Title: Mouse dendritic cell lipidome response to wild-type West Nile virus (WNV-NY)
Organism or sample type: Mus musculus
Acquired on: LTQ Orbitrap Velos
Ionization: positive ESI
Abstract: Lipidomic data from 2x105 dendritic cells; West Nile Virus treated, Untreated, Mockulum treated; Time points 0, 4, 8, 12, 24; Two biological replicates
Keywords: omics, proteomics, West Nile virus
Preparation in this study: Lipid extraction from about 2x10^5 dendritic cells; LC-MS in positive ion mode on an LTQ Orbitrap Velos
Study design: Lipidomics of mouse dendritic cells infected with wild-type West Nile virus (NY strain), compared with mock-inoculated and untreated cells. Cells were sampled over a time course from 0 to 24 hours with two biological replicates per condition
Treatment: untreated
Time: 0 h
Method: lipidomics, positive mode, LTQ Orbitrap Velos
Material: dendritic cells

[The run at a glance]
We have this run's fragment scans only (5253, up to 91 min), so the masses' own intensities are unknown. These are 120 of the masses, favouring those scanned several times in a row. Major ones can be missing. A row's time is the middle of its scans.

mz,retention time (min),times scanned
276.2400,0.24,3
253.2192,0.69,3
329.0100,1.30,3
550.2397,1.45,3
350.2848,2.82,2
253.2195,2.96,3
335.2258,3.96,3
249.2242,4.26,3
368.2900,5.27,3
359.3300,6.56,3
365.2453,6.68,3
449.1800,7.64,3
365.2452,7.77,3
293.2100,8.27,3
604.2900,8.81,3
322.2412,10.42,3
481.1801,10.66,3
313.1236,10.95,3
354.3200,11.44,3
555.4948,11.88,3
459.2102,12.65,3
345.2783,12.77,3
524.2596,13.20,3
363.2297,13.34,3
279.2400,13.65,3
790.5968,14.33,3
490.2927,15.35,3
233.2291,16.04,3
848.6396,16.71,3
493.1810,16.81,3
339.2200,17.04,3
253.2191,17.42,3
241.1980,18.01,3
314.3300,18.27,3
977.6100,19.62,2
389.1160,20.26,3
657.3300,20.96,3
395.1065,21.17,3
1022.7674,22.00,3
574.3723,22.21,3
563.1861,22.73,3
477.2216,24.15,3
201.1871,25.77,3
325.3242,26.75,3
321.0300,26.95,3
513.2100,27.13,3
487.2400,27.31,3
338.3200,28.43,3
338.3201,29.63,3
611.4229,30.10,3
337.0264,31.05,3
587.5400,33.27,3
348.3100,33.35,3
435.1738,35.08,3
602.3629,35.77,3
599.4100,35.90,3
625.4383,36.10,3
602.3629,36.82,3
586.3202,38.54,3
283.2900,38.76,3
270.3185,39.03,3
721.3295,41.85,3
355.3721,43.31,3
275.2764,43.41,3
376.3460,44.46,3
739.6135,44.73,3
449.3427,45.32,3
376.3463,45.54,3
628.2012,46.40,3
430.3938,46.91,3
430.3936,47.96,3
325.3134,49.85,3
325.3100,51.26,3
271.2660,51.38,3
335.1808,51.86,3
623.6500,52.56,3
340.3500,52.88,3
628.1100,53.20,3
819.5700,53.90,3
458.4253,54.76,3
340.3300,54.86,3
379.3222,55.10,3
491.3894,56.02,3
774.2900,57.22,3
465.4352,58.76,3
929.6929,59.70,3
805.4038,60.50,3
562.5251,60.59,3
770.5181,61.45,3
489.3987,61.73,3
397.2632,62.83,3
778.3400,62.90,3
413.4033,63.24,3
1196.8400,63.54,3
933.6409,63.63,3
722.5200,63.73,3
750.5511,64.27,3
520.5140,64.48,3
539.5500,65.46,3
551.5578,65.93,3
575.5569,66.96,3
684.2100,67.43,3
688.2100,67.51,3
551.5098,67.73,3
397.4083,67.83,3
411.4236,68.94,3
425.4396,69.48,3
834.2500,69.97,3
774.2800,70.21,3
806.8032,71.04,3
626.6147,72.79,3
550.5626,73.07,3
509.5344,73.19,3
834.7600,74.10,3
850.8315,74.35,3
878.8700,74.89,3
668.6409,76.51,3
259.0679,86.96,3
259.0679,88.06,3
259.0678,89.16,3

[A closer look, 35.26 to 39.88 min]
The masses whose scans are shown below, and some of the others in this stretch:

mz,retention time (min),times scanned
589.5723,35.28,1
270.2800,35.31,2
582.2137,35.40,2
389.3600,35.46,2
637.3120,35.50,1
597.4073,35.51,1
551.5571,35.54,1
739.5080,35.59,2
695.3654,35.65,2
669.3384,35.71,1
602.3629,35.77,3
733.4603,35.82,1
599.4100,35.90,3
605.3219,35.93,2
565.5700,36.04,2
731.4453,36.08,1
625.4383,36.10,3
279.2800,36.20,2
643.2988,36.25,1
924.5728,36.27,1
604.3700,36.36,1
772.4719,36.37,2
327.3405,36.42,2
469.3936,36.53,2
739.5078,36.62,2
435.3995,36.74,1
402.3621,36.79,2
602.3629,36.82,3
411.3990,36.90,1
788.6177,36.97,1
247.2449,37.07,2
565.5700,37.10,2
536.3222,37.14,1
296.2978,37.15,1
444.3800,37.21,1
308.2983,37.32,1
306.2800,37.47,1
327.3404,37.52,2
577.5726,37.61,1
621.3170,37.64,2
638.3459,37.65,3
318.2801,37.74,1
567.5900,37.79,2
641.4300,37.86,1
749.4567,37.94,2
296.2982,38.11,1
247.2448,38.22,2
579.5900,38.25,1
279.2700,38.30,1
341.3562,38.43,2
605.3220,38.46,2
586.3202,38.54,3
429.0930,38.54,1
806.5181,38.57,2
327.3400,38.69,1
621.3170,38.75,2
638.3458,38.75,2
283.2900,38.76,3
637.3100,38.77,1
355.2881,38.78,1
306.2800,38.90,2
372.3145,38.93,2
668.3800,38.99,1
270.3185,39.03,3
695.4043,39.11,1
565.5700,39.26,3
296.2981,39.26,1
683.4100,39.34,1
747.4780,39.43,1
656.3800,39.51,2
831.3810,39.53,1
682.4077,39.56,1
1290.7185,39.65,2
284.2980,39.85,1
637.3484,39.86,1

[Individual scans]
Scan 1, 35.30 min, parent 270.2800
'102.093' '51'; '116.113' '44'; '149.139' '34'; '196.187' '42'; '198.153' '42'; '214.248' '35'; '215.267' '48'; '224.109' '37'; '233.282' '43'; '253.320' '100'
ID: By mass alone: 102.093 C5H12NO+.

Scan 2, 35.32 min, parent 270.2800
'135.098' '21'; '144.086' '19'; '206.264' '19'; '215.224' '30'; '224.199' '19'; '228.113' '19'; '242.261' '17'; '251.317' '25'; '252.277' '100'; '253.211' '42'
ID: Precursor loses CH2O2 + H2O to 206.264.

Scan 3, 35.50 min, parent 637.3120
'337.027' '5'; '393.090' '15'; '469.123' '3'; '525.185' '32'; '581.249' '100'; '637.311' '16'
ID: Candidate ion formulas, none certain: C29H49O15+ 0.41. Precursor loses C4H8 to 581.249.

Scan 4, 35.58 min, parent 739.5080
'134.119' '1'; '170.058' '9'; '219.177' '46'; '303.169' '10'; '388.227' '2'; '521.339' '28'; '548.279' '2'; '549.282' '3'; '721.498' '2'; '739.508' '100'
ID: Candidate ion formulas, none certain: C40H72N2O8P+ 0.19.

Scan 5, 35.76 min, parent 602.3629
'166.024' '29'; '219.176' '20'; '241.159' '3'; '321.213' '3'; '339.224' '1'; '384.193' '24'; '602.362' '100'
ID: Tentatively Cn1c(=O)n(Cc2cc(C(C)(C)C)c(O)c(C(C)(C)C)c2)c(=O)n(Cc2cc(C(C)(C)C)c(O)c(C(C)(C)C)c2)c1=O or a related isomer (C34H49N3O5, [M+Na]+). (p = 0.52).
Ranked candidates for C34H49N3O5 [M+Na]+: Cn1c(=O)n(Cc2cc(C(C)(C)C)c(O)c(C(C)(C)C)c2)c(=O)n(Cc2cc(C(C)(C)C)c(O)c(C(C)(C)C)c2)c1=O: 0.46 | other: 0.54
Peak formulas, by exact mass: 602.362 precursor | 219.176 C15H23O+ | 166.024 C4H5N3NaO3+

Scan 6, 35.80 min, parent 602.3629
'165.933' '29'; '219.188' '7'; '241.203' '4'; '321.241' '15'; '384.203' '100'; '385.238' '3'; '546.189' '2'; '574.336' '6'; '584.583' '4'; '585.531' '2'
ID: Likely Cn1c(=O)n(Cc2cc(C(C)(C)C)c(O)c(C(C)(C)C)c2)c(=O)n(Cc2cc(C(C)(C)C)c(O)c(C(C)(C)C)c2)c1=O (C34H49N3O5, [M+Na]+). (p = 0.73). Likely class: Benzene and substituted derivatives. This scan alone may not settle the call.
Ranked candidates for C34H49N3O5 [M+Na]+: Cn1c(=O)n(Cc2cc(C(C)(C)C)c(O)c(C(C)(C)C)c2)c(=O)n(Cc2cc(C(C)(C)C)c(O)c(C(C)(C)C)c2)c1=O: 0.73 | other: 0.27
Peak formulas, by exact mass: 574.336 C32H45N3NaO5+ (loss of C2H4) | 219.188 C14H23N2+

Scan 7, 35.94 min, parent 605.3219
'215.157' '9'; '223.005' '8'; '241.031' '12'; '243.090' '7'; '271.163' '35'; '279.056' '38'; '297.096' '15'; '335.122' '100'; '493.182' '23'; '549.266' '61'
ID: Likely Bis (2,4-di-tert-butylphenyl) pentaerythritol diphosphite, CC(C)(C)c1ccc(OP2OCC3(CO2)COP(Oc2ccc(C(C)(C)C)cc2C(C)(C)C)OC3)c(C(C)(C)C)c1 (C33H50O6P2, [M+H]+). This scan alone may not settle the call. (p = 0.73).
Ranked candidates for C33H50O6P2 [M+H]+: Bis (2,4-di-tert-butylphenyl) pentaerythritol diphosphite, CC(C)(C)c1ccc(OP2OCC3(CO2)COP(Oc2ccc(C(C)(C)C)cc2C(C)(C)C)OC3)c(C(C)(C)C)c1: 0.73 | other: 0.27
Peak formulas, by exact mass: 335.122 C14H25O5P2+ | 279.056 C10H17O5P2+

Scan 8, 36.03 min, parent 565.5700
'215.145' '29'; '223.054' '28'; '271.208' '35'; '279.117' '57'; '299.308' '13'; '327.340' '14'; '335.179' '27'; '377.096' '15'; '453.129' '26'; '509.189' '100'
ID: Ion formula probably C36H73N2O2+.

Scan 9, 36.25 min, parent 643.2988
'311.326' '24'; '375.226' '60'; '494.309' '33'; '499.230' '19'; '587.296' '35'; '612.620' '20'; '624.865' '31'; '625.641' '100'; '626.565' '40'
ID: Ion formula probably C33H50NaO7P2+. Another ion of the same compound would help confirm this.

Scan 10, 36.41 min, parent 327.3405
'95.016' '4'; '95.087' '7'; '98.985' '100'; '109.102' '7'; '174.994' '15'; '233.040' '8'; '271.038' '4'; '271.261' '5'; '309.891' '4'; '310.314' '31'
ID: C20H43N2O+; most likely C20H42N2O as [M+H]+. No structure assigned.

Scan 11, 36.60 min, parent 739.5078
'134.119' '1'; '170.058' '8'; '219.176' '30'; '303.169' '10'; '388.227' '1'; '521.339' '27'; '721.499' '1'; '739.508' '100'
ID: Candidate ion formulas, none certain: C40H72N2O8P+ 0.24.

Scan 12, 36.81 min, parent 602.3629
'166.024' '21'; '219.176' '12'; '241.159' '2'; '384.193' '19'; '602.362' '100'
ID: Tentatively Cn1c(=O)n(Cc2cc(C(C)(C)C)c(O)c(C(C)(C)C)c2)c(=O)n(Cc2cc(C(C)(C)C)c(O)c(C(C)(C)C)c2)c1=O or a related isomer (C34H49N3O5, [M+Na]+). (p = 0.52). Likely class: Benzene and substituted derivatives.
Ranked candidates for C34H49N3O5 [M+Na]+: Cn1c(=O)n(Cc2cc(C(C)(C)C)c(O)c(C(C)(C)C)c2)c(=O)n(Cc2cc(C(C)(C)C)c(O)c(C(C)(C)C)c2)c1=O: 0.46 | other: 0.54
Peak formulas, by exact mass: 602.362 precursor | 219.176 C15H23O+ | 166.024 C4H5N3NaO3+

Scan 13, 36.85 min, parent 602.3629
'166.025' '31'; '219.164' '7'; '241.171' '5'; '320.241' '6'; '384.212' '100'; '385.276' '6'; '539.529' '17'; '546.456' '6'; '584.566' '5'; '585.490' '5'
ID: Likely Cn1c(=O)n(Cc2cc(C(C)(C)C)c(O)c(C(C)(C)C)c2)c(=O)n(Cc2cc(C(C)(C)C)c(O)c(C(C)(C)C)c2)c1=O (C34H49N3O5, [M+Na]+). This scan alone may not settle the call. (p = 0.73).
Ranked candidates for C34H49N3O5 [M+Na]+: Cn1c(=O)n(Cc2cc(C(C)(C)C)c(O)c(C(C)(C)C)c2)c(=O)n(Cc2cc(C(C)(C)C)c(O)c(C(C)(C)C)c2)c1=O: 0.73 | other: 0.27
Peak formulas, by exact mass: 384.212 C23H27N3NaO+

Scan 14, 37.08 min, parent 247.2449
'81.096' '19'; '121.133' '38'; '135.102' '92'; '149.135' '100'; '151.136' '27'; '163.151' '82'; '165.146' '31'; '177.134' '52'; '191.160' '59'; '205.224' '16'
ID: Ion formula C18H31+; adduct and structure open. This scan alone may not settle the call. Much of the strong signal is not assigned to this ion.

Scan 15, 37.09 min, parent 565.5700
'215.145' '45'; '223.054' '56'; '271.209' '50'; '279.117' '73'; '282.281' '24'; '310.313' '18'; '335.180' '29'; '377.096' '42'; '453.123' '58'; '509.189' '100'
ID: Ion formula probably C36H73N2O2+.

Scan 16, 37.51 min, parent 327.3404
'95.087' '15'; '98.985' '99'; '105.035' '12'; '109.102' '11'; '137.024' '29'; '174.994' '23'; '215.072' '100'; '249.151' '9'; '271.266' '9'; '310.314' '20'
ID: Ion formula C20H43N2O+; adduct and structure open. This scan alone may not settle the call.

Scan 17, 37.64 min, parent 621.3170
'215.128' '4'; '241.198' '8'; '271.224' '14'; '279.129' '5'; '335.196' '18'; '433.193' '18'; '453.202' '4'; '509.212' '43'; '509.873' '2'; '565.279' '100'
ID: Ion formula C33H51O7P2+; adduct and structure open. This scan alone may not settle the call. Much of the strong signal is not assigned to this ion.

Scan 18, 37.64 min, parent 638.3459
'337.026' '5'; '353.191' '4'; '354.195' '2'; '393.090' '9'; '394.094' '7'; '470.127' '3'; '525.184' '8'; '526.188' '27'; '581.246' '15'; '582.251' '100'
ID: Ion formula probably C33H54NO7P2+. Another ion of the same compound would help confirm this. Much of the strong signal is not assigned to this ion.

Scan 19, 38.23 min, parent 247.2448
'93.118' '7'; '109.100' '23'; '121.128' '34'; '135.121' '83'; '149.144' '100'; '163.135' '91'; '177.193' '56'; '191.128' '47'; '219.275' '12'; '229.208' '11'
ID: Ion formula probably C18H31+. This scan alone may not settle the call. Much of the strong signal is not assigned to this ion.

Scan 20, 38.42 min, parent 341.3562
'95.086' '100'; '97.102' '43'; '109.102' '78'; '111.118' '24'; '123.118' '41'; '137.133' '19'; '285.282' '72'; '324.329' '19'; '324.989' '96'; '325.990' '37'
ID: Ion formula probably C21H45N2O+. (p = 0.66).
Ranked candidates for C21H44N2O [M+H]+: N-[3-(dimethylamino)propyl]hexadecanamide, CCCCCCCCCCCCCCCC(=O)NCCCN(C)C: 0.14 | other: 0.86
Peak formulas, by exact mass: 324.329 C21H42NO+ (loss of NH3) | 137.133 C10H17+ | 123.118 C9H15+ | 111.118 C8H15+ | 109.102 C8H13+ | 97.102 C7H13+ | 95.086 C7H11+

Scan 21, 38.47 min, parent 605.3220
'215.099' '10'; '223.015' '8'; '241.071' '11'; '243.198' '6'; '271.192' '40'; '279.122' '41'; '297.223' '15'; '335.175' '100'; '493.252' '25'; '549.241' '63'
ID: Likely Bis (2,4-di-tert-butylphenyl) pentaerythritol diphosphite, CC(C)(C)c1ccc(OP2OCC3(CO2)COP(Oc2ccc(C(C)(C)C)cc2C(C)(C)C)OC3)c(C(C)(C)C)c1 (C33H50O6P2, [M+H]+). (p = 0.73). Likely class: Benzene and substituted derivatives. This scan alone may not settle the call.
Ranked candidates for C33H50O6P2 [M+H]+: Bis (2,4-di-tert-butylphenyl) pentaerythritol diphosphite, CC(C)(C)c1ccc(OP2OCC3(CO2)COP(Oc2ccc(C(C)(C)C)cc2C(C)(C)C)OC3)c(C(C)(C)C)c1: 0.73 | other: 0.27
Peak formulas, by exact mass: 279.122 C22H15+ | 243.198 C14H27O3+ | 215.099 C7H21O3P2+

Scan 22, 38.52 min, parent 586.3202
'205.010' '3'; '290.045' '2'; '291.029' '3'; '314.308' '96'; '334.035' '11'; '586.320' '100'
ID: Candidate ion formulas, none certain: C29H49NO9P+ 0.16.

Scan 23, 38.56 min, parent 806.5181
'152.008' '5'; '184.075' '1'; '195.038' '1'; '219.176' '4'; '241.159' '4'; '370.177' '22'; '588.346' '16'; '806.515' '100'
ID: Tentatively CC(C)Cc1cc(Cn2c(=O)n(Cc3cc(CC(C)C)c(O)c(C(C)(C)C)c3)c(=O)n(Cc3cc(CC(C)C)c(O)c(C(C)(C)C)c3)c2=O)cc(C(C)(C)C)c1O or a related isomer (C48H69N3O6, [M+Na]+). (p = 0.51).
Peak formulas, by exact mass: 806.515 precursor | 219.176 C15H23O+ | 152.008 C3H3N3NaO3+

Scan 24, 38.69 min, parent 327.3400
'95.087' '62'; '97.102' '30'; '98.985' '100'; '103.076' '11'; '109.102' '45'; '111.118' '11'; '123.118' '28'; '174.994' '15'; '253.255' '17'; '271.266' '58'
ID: By mass alone: 123.118 C9H15+, 111.118 C8H15+, 109.102 C8H13+, 97.102 C7H13+, 95.087 C7H11+.

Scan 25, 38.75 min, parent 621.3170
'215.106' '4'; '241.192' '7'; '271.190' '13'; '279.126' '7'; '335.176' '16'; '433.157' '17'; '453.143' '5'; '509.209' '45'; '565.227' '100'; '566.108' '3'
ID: Ion formula C33H51O7P2+; adduct and structure open. This scan alone may not settle the call. Much of the strong signal is not assigned to this ion.

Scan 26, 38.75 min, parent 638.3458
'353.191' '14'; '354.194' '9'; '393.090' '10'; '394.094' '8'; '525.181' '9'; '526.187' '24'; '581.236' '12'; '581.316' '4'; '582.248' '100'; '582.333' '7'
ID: Ion formula probably C33H54NO7P2+. Another ion of the same compound would help confirm this. Much of the strong signal is not assigned to this ion.

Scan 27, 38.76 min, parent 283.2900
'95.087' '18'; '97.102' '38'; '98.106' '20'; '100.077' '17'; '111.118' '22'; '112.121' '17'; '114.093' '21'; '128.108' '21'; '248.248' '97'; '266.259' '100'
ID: Unassigned.

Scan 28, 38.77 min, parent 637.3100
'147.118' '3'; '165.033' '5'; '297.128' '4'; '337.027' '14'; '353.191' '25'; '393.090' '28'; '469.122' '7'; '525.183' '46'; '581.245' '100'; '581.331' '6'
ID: Candidate ion formulas, none certain: C33H51O8P2+ 0.09. Precursor loses C4H8 to 581.245.

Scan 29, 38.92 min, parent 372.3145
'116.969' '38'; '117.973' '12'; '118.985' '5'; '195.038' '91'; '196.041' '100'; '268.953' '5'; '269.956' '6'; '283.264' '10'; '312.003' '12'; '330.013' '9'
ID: Ion formula probably C21H42NO4+. This scan alone may not settle the call. Much of the strong signal is not assigned to this ion.

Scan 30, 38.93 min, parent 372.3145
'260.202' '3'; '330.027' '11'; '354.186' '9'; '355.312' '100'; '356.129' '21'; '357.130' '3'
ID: Ion formula probably C21H42NO4+. (p = 0.79)

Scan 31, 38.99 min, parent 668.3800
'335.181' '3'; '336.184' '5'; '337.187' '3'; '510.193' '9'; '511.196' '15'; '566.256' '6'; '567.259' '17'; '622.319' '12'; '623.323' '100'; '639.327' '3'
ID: Candidate ion formulas, none certain: C31H59NO12P+ 0.15. Precursor loses C2H7N to 623.323.

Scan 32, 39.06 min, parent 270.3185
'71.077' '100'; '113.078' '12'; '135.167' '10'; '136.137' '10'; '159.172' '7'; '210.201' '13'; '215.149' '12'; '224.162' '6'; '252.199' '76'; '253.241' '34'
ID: Ion formula probably C18H40N+. Much of the strong signal is not assigned to this ion.

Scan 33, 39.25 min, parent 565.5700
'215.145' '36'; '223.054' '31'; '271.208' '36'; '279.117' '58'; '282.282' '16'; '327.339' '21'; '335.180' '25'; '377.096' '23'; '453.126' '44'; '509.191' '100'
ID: Ion formula probably C36H73N2O2+.

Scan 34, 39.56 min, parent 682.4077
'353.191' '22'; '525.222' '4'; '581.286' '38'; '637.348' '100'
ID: Candidate ion formulas, none certain: C32H60NO14+ 0.26. Precursor loses C2H7N to 637.348.

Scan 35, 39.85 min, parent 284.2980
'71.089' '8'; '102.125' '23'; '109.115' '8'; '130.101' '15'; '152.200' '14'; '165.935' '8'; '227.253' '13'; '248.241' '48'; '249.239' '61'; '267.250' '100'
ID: Ion formula probably C18H38NO+. Much of the strong signal is not assigned to this ion.

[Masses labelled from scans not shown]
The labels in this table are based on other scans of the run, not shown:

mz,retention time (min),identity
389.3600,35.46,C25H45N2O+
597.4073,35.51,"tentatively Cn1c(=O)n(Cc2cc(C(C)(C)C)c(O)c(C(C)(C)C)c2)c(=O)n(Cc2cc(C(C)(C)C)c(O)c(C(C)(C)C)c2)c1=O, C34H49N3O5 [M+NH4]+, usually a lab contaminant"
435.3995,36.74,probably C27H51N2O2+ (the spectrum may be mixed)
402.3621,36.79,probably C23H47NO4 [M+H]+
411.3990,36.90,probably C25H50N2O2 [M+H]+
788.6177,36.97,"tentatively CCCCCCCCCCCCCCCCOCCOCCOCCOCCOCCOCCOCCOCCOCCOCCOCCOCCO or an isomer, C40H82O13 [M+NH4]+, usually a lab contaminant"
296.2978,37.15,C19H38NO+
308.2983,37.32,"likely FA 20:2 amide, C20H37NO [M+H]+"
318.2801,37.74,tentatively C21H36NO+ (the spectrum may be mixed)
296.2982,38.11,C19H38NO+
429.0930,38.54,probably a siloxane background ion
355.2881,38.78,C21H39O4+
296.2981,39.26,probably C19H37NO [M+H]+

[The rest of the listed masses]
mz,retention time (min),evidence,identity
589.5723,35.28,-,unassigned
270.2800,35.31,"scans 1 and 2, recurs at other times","unassigned (perhaps background, or a peak's tail)"
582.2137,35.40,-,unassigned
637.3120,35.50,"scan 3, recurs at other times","unassigned (perhaps background, or a peak's tail)"
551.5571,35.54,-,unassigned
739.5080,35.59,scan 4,unassigned
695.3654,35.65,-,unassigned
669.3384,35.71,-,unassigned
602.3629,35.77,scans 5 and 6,"likely Cn1c(=O)n(Cc2cc(C(C)(C)C)c(O)c(C(C)(C)C)c2)c(=O)n(Cc2cc(C(C)(C)C)c(O)c(C(C)(C)C)c2)c1=O, C34H49N3O5 [M+Na]+, usually a lab contaminant"
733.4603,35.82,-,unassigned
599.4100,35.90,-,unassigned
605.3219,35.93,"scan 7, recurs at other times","likely Bis (2,4-di-tert-butylphenyl) pentaerythritol diphosphite, C33H50O6P2 [M+H]+, usually a lab contaminant (perhaps background, or a peak's tail)"
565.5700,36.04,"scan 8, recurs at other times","tentatively C36H73N2O2+ (perhaps background, or a peak's tail)"
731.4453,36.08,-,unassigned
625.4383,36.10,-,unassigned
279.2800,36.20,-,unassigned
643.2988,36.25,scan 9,tentatively C33H50NaO7P2+
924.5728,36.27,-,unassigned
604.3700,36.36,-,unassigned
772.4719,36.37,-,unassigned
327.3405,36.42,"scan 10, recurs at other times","probably C20H42N2O [M+H]+ (perhaps background, or a peak's tail)"
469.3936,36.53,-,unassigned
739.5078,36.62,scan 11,unassigned
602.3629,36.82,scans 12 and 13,"likely Cn1c(=O)n(Cc2cc(C(C)(C)C)c(O)c(C(C)(C)C)c2)c(=O)n(Cc2cc(C(C)(C)C)c(O)c(C(C)(C)C)c2)c1=O, C34H49N3O5 [M+Na]+, usually a lab contaminant"
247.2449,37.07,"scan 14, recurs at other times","probably C18H31+ (the spectrum may be mixed) (perhaps background, or a peak's tail)"
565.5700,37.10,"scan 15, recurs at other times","tentatively C36H73N2O2+ (perhaps background, or a peak's tail)"
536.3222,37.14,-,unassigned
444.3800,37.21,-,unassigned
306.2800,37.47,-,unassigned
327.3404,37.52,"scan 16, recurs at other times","probably C20H43N2O+ (perhaps background, or a peak's tail)"
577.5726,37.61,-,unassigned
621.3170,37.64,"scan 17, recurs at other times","probably C33H51O7P2+ (the spectrum may be mixed) (perhaps background, or a peak's tail)"
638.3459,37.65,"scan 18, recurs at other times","tentatively C33H54NO7P2+ (the spectrum may be mixed) (perhaps background, or a peak's tail)"
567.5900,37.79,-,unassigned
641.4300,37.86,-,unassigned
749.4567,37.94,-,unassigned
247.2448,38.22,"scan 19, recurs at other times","tentatively C18H31+ (the spectrum may be mixed) (perhaps background, or a peak's tail)"
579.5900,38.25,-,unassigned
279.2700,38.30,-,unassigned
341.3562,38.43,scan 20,tentatively C21H45N2O+
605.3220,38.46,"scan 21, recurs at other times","likely Bis (2,4-di-tert-butylphenyl) pentaerythritol diphosphite, C33H50O6P2 [M+H]+, usually a lab contaminant (perhaps background, or a peak's tail)"
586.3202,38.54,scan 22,unassigned
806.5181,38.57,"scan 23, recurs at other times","tentatively CC(C)Cc1cc(Cn2c(=O)n(Cc3cc(CC(C)C)c(O)c(C(C)(C)C)c3)c(=O)n(Cc3cc(CC(C)C)c(O)c(C(C)(C)C)c3)c2=O)cc(C(C)(C)C)c1O or an isomer, C48H69N3O6 [M+Na]+, usually a lab contaminant (perhaps background, or a peak's tail)"
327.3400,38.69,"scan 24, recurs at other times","unassigned (perhaps background, or a peak's tail)"
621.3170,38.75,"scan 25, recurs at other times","probably C33H51O7P2+ (the spectrum may be mixed) (perhaps background, or a peak's tail)"
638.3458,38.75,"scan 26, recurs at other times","tentatively C33H54NO7P2+ (the spectrum may be mixed) (perhaps background, or a peak's tail)"
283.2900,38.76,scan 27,unassigned
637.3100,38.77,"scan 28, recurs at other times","unassigned (perhaps background, or a peak's tail)"
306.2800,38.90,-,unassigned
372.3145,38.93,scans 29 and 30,tentatively C21H42NO4+ (the spectrum may be mixed)
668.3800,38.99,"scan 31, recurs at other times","unassigned (perhaps background, or a peak's tail)"
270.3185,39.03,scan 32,tentatively C18H40N+ (the spectrum may be mixed)
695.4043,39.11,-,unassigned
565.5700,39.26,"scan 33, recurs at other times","tentatively C36H73N2O2+ (perhaps background, or a peak's tail)"
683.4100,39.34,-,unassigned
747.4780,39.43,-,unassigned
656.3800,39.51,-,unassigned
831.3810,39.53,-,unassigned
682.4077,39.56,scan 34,unassigned
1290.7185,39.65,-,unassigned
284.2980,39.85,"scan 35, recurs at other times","tentatively C18H38NO+ (the spectrum may be mixed) (perhaps background, or a peak's tail)"
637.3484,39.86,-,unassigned